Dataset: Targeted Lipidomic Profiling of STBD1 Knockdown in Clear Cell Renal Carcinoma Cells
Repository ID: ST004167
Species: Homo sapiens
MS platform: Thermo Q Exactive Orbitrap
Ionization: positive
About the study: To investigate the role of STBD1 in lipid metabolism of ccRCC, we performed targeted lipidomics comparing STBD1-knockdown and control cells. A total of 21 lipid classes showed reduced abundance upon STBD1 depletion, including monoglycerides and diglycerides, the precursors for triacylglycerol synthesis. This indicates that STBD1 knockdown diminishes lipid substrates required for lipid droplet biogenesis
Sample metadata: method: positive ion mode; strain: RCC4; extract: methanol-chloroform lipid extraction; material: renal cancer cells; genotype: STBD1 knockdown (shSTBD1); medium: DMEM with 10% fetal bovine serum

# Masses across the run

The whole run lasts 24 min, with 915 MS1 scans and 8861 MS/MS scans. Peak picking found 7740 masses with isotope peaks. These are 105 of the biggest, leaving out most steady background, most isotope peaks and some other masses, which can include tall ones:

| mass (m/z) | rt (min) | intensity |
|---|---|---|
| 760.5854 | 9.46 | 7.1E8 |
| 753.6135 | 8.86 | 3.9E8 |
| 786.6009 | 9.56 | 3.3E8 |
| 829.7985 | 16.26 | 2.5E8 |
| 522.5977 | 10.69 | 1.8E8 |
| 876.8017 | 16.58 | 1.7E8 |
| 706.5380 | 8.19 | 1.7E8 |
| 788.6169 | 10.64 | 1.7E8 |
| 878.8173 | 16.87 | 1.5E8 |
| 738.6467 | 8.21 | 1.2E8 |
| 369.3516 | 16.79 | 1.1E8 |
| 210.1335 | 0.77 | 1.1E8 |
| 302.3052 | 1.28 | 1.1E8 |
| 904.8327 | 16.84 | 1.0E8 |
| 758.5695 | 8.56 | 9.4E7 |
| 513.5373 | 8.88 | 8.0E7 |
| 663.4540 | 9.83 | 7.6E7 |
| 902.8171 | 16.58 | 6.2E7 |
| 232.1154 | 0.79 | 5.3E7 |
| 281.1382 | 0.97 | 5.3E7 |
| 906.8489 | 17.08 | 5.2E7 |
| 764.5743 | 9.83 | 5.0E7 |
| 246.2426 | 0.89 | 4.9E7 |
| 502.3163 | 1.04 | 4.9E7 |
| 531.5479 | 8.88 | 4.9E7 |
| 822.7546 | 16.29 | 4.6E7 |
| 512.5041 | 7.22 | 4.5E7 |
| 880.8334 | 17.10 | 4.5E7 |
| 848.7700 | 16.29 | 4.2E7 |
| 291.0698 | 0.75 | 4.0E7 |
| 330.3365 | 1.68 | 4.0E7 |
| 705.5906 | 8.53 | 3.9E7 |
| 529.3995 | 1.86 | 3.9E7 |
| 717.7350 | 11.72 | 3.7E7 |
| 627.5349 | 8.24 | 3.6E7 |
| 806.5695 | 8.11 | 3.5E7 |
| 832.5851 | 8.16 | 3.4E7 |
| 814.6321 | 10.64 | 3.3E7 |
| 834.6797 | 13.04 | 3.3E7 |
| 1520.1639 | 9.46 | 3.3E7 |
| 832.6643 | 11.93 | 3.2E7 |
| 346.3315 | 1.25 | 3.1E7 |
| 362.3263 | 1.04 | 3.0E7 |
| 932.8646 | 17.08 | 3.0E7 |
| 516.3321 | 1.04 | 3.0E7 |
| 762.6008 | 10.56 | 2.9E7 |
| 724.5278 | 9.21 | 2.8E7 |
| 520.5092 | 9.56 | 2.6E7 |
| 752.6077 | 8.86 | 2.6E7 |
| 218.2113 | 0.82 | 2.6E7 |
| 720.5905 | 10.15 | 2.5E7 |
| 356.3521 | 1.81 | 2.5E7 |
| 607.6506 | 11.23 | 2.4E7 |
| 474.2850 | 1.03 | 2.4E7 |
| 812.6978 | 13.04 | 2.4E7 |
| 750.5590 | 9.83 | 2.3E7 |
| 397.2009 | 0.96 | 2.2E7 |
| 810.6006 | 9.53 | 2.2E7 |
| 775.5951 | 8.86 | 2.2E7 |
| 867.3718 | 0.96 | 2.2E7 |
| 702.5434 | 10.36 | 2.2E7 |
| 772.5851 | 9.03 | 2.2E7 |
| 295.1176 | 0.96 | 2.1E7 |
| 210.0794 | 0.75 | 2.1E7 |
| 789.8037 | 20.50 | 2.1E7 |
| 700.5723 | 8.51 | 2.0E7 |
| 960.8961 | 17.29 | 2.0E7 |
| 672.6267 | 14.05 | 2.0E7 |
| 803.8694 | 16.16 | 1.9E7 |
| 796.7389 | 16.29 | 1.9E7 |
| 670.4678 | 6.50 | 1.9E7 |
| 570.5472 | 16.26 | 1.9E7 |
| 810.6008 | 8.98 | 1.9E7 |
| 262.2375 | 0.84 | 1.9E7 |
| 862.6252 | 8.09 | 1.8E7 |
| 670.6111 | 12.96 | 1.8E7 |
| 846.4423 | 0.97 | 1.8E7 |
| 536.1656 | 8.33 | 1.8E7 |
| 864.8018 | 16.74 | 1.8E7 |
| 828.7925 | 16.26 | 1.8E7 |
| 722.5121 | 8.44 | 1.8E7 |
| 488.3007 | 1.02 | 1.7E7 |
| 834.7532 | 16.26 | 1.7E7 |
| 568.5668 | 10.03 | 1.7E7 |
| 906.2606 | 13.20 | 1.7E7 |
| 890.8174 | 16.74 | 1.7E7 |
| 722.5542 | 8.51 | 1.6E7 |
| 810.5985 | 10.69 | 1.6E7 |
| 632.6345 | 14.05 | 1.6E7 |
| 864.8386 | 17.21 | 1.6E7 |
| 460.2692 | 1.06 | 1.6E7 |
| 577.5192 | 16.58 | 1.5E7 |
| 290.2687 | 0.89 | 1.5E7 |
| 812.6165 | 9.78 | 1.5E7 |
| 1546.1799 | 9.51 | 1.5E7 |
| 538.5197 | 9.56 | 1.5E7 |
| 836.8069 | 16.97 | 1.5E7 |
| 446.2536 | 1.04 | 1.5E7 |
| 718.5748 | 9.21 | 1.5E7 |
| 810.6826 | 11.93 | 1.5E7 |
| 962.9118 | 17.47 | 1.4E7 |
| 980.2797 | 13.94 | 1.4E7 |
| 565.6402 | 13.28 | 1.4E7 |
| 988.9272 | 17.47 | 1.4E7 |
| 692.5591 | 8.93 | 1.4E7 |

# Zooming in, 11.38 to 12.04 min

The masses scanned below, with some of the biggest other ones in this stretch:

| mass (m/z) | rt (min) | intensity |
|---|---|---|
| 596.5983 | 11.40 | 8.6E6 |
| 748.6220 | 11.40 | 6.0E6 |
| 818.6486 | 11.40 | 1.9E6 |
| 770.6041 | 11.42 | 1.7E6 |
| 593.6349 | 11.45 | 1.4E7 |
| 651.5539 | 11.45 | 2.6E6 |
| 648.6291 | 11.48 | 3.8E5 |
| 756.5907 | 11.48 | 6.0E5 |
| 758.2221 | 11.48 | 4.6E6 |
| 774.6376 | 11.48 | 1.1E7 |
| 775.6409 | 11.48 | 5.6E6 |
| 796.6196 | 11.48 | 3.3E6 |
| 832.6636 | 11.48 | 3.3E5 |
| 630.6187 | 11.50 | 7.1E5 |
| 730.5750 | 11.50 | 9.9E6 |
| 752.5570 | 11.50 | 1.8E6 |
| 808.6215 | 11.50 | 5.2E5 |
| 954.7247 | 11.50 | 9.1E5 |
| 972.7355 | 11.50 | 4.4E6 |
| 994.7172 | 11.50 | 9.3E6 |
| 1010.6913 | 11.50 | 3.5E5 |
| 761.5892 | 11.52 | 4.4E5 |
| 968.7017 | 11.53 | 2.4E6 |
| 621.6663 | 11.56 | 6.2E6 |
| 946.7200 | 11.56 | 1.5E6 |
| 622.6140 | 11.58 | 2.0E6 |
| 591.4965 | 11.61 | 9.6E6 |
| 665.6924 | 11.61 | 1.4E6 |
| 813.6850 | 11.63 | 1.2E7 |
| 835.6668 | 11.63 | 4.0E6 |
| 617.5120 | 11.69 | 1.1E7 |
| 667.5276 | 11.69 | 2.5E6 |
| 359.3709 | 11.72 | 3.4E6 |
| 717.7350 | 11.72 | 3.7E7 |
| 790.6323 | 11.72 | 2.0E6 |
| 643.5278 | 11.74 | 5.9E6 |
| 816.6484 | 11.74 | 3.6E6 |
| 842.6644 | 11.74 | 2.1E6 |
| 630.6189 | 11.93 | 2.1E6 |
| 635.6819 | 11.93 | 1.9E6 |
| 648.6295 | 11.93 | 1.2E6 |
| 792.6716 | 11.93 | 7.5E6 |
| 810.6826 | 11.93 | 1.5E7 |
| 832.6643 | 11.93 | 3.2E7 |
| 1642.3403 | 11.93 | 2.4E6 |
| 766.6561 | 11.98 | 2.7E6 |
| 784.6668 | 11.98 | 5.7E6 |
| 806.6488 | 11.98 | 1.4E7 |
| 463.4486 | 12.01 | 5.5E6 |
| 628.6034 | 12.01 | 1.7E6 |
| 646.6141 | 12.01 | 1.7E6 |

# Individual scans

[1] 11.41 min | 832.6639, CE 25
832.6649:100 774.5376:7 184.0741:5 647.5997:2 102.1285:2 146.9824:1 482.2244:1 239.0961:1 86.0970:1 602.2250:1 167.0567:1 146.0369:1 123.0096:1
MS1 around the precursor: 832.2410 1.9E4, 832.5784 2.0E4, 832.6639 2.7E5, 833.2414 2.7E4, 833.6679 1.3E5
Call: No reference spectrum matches. Formula: undetermined. Low-mass fragments fit 167.0567 C6H7N4O2+, 102.1285 C6H16N+, 86.0970 C5H12N+.

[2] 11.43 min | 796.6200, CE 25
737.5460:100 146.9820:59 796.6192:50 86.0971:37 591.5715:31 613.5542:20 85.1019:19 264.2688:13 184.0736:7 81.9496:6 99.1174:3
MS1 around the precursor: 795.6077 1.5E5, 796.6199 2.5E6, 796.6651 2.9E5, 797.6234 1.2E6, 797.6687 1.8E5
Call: Tentative composition C44H88NNaO7P+. Class: Glycerophospholipids.
Fragment ions:
85.1019 C6H13+
86.0971 C5H12N+
146.9820 C2H5NaO4P+
591.5715 C37H76NaO3+
613.5542 C39H74NaO3+
796.6192 C44H88NNaO7P+ (precursor)

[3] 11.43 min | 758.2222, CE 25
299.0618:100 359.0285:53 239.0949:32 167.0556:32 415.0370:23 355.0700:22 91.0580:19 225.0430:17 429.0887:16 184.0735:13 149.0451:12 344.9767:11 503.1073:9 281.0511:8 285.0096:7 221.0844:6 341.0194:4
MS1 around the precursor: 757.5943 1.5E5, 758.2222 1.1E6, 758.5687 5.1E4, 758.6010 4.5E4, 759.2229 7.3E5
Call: Reads as siloxane background ion.

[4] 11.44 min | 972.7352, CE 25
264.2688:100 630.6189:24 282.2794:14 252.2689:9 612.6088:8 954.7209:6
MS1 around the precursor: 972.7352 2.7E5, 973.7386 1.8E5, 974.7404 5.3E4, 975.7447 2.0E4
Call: Composition C54H102NO13+; not identified further.

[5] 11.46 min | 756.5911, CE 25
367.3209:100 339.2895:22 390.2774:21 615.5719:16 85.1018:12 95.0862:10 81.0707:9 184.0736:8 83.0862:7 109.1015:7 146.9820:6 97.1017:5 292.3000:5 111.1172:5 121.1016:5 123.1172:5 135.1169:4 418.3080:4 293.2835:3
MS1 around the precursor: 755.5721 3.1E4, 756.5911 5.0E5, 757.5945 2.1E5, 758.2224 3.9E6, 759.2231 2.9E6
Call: Composition C43H83NO7P+; not identified further.

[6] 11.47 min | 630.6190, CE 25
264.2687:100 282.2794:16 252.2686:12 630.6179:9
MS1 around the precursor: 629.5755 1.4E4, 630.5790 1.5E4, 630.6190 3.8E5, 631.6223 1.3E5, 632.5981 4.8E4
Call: Composition C42H80NO2+; not identified further.

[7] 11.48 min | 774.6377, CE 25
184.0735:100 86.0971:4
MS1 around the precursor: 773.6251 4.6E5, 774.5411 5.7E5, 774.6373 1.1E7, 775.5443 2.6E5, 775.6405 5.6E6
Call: [M+H]+ of PC O-36:1, C44H88NO7P.
Fragment ions:
184.0735 C5H15NO4P+

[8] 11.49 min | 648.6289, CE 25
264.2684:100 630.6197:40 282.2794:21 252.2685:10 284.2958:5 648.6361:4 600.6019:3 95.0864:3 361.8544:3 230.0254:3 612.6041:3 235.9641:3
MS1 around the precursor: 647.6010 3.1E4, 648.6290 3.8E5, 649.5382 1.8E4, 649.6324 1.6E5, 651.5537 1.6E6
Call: Lipid: Cer 18:1;O2/24:1 (C42H81NO3, [M+H]+).
Fragment ions:
284.2958 C18H38NO+
630.6197 C42H80NO2+ (H2O lost)
648.6361 C42H82NO3+ (precursor)

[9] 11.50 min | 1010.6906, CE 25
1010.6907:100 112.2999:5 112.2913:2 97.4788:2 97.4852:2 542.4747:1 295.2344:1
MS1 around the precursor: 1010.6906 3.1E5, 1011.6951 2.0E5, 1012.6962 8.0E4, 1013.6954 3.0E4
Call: Elutes with scan 4, and together they fit one molecule, C54H101NO13, as [M+H]+ there and [M+K]+ here. So this ion is probably C54H101KNO13+.

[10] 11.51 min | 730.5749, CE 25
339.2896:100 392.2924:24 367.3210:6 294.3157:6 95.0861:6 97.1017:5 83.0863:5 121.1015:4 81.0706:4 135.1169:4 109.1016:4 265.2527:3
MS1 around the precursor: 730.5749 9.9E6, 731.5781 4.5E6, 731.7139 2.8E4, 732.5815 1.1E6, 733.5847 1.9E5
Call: Composition C41H81NO7P+; not identified further.

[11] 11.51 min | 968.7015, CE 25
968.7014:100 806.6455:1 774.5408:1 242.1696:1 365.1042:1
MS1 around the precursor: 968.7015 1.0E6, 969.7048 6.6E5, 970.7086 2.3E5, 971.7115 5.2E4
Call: Likely the lipid Hex2Cer 40:1;O2 (C52H99NO13, [M+Na]+).
Fragment ions:
774.5408 C41H76NO12+
968.7014 C52H99NNaO13+ (precursor)

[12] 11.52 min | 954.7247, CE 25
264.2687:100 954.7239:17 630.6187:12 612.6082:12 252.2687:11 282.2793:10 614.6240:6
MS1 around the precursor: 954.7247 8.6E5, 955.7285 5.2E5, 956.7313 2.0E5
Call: Appears at about the same time as scan 4, and together they fit one molecule, C54H101NO13, as [M+H]+ there and [M+H-H2O]+ here. The ion is then C54H100NO12+.

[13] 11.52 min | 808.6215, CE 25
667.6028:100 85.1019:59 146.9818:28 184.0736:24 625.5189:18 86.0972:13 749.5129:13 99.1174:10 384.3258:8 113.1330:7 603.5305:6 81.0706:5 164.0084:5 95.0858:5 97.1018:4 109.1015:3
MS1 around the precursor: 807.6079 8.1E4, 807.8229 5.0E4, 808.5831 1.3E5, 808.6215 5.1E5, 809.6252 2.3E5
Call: Tentative composition C47H87NO7P+.

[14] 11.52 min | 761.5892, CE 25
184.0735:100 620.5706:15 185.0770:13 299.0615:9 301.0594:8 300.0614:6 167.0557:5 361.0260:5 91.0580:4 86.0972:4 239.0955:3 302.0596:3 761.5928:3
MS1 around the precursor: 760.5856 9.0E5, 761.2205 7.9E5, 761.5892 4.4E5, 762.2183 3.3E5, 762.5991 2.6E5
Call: Composition C42H83NO8P+; not identified further. Class: Glycerophospholipids. What was isolated is the M+1 isotope of that ion. The spectrum may be mixed.

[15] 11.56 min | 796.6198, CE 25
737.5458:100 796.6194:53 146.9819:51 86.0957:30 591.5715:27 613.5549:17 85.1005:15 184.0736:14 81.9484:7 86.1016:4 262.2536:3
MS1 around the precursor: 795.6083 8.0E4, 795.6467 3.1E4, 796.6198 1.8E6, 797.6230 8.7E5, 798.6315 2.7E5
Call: Comes out with scan 7, and the two masses fit one molecule, C44H88NO7P, as [M+H]+ there and [M+Na]+ here. So this ion is probably C44H88NNaO7P+.

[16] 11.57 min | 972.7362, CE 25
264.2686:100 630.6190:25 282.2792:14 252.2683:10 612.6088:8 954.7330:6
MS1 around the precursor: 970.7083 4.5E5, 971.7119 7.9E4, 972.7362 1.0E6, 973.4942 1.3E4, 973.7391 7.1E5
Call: Composition C54H102NO13+; not identified further.

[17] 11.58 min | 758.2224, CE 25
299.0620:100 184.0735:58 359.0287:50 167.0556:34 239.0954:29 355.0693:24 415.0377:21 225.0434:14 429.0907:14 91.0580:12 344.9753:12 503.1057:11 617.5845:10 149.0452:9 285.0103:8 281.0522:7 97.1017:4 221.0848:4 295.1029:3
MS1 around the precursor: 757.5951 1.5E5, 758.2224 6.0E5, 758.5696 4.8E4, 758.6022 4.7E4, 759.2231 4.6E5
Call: Reads as siloxane background ion.

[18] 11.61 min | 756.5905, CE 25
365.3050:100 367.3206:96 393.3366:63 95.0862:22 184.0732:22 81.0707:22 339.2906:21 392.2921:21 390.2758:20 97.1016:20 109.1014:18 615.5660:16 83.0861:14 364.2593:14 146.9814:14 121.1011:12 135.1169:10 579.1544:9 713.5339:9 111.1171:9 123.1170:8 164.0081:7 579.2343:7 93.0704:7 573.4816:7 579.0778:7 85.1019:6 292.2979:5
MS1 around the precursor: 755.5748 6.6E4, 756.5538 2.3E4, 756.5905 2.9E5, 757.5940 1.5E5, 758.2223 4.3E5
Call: Composition C43H83NO7P+; not identified further.

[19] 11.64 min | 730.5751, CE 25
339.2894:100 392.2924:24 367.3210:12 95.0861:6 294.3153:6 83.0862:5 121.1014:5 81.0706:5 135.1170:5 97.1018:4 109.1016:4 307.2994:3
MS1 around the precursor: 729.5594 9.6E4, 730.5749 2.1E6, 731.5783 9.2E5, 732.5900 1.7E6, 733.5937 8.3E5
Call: Composition C41H81NO7P+; not identified further.

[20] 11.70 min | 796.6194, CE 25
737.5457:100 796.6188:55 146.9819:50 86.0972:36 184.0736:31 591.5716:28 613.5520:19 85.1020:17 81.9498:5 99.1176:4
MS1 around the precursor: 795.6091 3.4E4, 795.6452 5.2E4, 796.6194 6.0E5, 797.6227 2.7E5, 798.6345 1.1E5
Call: This mass peaks at the same time as that of scan 7, and the two masses fit one molecule, C44H88NO7P, as [M+H]+ there and [M+Na]+ here. The ion is then C44H88NNaO7P+.
Fragment ions:
85.1020 C6H13+
86.0972 C5H12N+
146.9819 C2H5NaO4P+
591.5716 C37H76NaO3+
796.6188 C44H88NNaO7P+ (precursor)

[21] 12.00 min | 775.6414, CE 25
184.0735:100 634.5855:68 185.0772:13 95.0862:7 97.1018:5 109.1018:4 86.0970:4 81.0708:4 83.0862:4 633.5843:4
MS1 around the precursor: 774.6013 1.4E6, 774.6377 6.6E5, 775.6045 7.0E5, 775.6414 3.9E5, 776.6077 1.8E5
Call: [M+H]+ of PC O-36:1, C44H88NO7P. What was isolated is the M+1 isotope of that ion. The spectrum may be mixed.

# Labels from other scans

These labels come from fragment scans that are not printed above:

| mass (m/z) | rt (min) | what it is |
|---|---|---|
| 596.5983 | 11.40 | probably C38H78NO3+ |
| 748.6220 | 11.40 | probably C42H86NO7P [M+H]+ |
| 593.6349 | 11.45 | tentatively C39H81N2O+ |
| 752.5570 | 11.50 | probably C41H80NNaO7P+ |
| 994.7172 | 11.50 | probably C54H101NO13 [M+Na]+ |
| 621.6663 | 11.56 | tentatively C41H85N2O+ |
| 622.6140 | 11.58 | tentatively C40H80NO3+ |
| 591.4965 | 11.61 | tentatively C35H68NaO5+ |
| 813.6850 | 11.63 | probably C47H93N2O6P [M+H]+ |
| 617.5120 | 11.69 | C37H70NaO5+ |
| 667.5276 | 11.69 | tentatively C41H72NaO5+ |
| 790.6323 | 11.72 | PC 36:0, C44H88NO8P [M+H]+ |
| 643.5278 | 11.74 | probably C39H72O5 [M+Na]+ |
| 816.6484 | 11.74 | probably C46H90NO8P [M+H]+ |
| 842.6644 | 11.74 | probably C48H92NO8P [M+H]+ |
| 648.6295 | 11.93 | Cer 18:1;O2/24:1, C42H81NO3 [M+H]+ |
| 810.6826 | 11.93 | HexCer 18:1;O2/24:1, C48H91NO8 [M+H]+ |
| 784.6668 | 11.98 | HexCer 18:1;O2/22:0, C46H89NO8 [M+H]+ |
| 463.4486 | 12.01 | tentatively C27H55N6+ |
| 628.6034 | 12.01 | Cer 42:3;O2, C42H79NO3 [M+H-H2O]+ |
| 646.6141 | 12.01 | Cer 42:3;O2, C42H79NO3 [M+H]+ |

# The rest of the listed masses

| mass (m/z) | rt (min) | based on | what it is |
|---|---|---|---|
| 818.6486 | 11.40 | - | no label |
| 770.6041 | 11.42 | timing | probably [M+Na]+ of the molecule that gives 748.6220 (C42H86NO7P) |
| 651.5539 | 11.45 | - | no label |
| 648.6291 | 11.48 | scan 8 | Cer 18:1;O2/24:1, C42H81NO3 [M+H]+ |
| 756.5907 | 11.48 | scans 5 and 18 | probably C43H83NO7P+ |
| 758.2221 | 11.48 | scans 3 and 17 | probably a siloxane background ion |
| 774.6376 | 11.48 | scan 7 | PC O-36:1, C44H88NO7P [M+H]+ |
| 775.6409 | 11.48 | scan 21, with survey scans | probably an isotope peak of 774.6376 |
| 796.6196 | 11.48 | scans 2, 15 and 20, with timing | probably [M+Na]+ of the molecule that gives 774.6376 (PC O-36:1) |
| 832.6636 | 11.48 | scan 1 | no label |
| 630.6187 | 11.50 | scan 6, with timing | probably [M+H-H2O]+ of the molecule that gives 648.6291 (Cer 18:1;O2/24:1) |
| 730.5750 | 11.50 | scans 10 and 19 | probably C41H81NO7P+ |
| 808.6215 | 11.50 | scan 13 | tentatively C47H87NO7P+ |
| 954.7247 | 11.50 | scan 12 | probably C54H100NO12+ |
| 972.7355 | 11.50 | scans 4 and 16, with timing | probably [M+H]+ of the molecule that gives 994.7172 (C54H101NO13) |
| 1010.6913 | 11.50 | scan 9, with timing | probably [M+K]+ of the molecule that gives 994.7172 (C54H101NO13) |
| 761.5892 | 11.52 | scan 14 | perhaps an isotope peak of C42H83NO8P+ |
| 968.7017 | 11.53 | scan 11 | likely Hex2Cer 40:1;O2, C52H99NO13 [M+Na]+ |
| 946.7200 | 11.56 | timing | probably [M+H]+ of the molecule that gives 968.7017 (likely Hex2Cer 40:1;O2) |
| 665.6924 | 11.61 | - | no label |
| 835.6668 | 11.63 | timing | probably [M+Na]+ of the molecule that gives 813.6850 (C47H93N2O6P) |
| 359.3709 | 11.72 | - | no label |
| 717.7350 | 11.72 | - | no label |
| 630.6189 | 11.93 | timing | probably [M+H-H2O]+ of the molecule that gives 648.6295 (Cer 18:1;O2/24:1) |
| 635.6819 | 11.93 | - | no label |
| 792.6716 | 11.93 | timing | probably [M+H-H2O]+ of the molecule that gives 810.6826 (HexCer 18:1;O2/24:1) |
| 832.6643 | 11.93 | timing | probably [M+Na]+ of the molecule that gives 810.6826 (HexCer 18:1;O2/24:1) |
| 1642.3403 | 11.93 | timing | probably [2M+Na]+ of the molecule that gives 810.6826 (HexCer 18:1;O2/24:1) |
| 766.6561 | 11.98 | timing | probably [M+H-H2O]+ of the molecule that gives 784.6668 (HexCer 18:1;O2/22:0) |
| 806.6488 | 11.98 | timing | probably [M+Na]+ of the molecule that gives 784.6668 (HexCer 18:1;O2/22:0) |

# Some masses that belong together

- At 11.40 min, 2 masses probably come from one molecule, C42H86NO7P: 748.6220 [M+H]+ and 770.6041 [M+Na]+.
- At 11.48 min, 2 masses probably come from one molecule, PC O-36:1 (C44H88NO7P): 774.6376 [M+H]+ and 796.6196 [M+Na]+.
- At 11.48 min, 2 masses probably come from one molecule, Cer 18:1;O2/24:1 (C42H81NO3): 648.6291 [M+H]+ and 630.6187 [M+H-H2O]+.
- At 11.50 min, 3 masses probably come from one molecule, C54H101NO13: 994.7172 [M+Na]+, 972.7355 [M+H]+ and 1010.6913 [M+K]+.
- At 11.53 min, 2 masses probably come from one molecule, likely Hex2Cer 40:1;O2 (C52H99NO13): 968.7017 [M+Na]+ and 946.7200 [M+H]+.
- At 11.63 min, 2 masses probably come from one molecule, C47H93N2O6P: 813.6850 [M+H]+ and 835.6668 [M+Na]+.
- At 11.93 min, 4 masses probably come from one molecule, HexCer 18:1;O2/24:1 (C48H91NO8): 810.6826 [M+H]+, 832.6643 [M+Na]+, 792.6716 [M+H-H2O]+ and 1642.3403 [2M+Na]+.
- At 11.93 min, 2 masses probably come from one molecule, Cer 18:1;O2/24:1 (C42H81NO3): 648.6295 [M+H]+ and 630.6189 [M+H-H2O]+.
- At 11.98 min, 3 masses probably come from one molecule, HexCer 18:1;O2/22:0 (C46H89NO8): 784.6668 [M+H]+, 806.6488 [M+Na]+ and 766.6561 [M+H-H2O]+.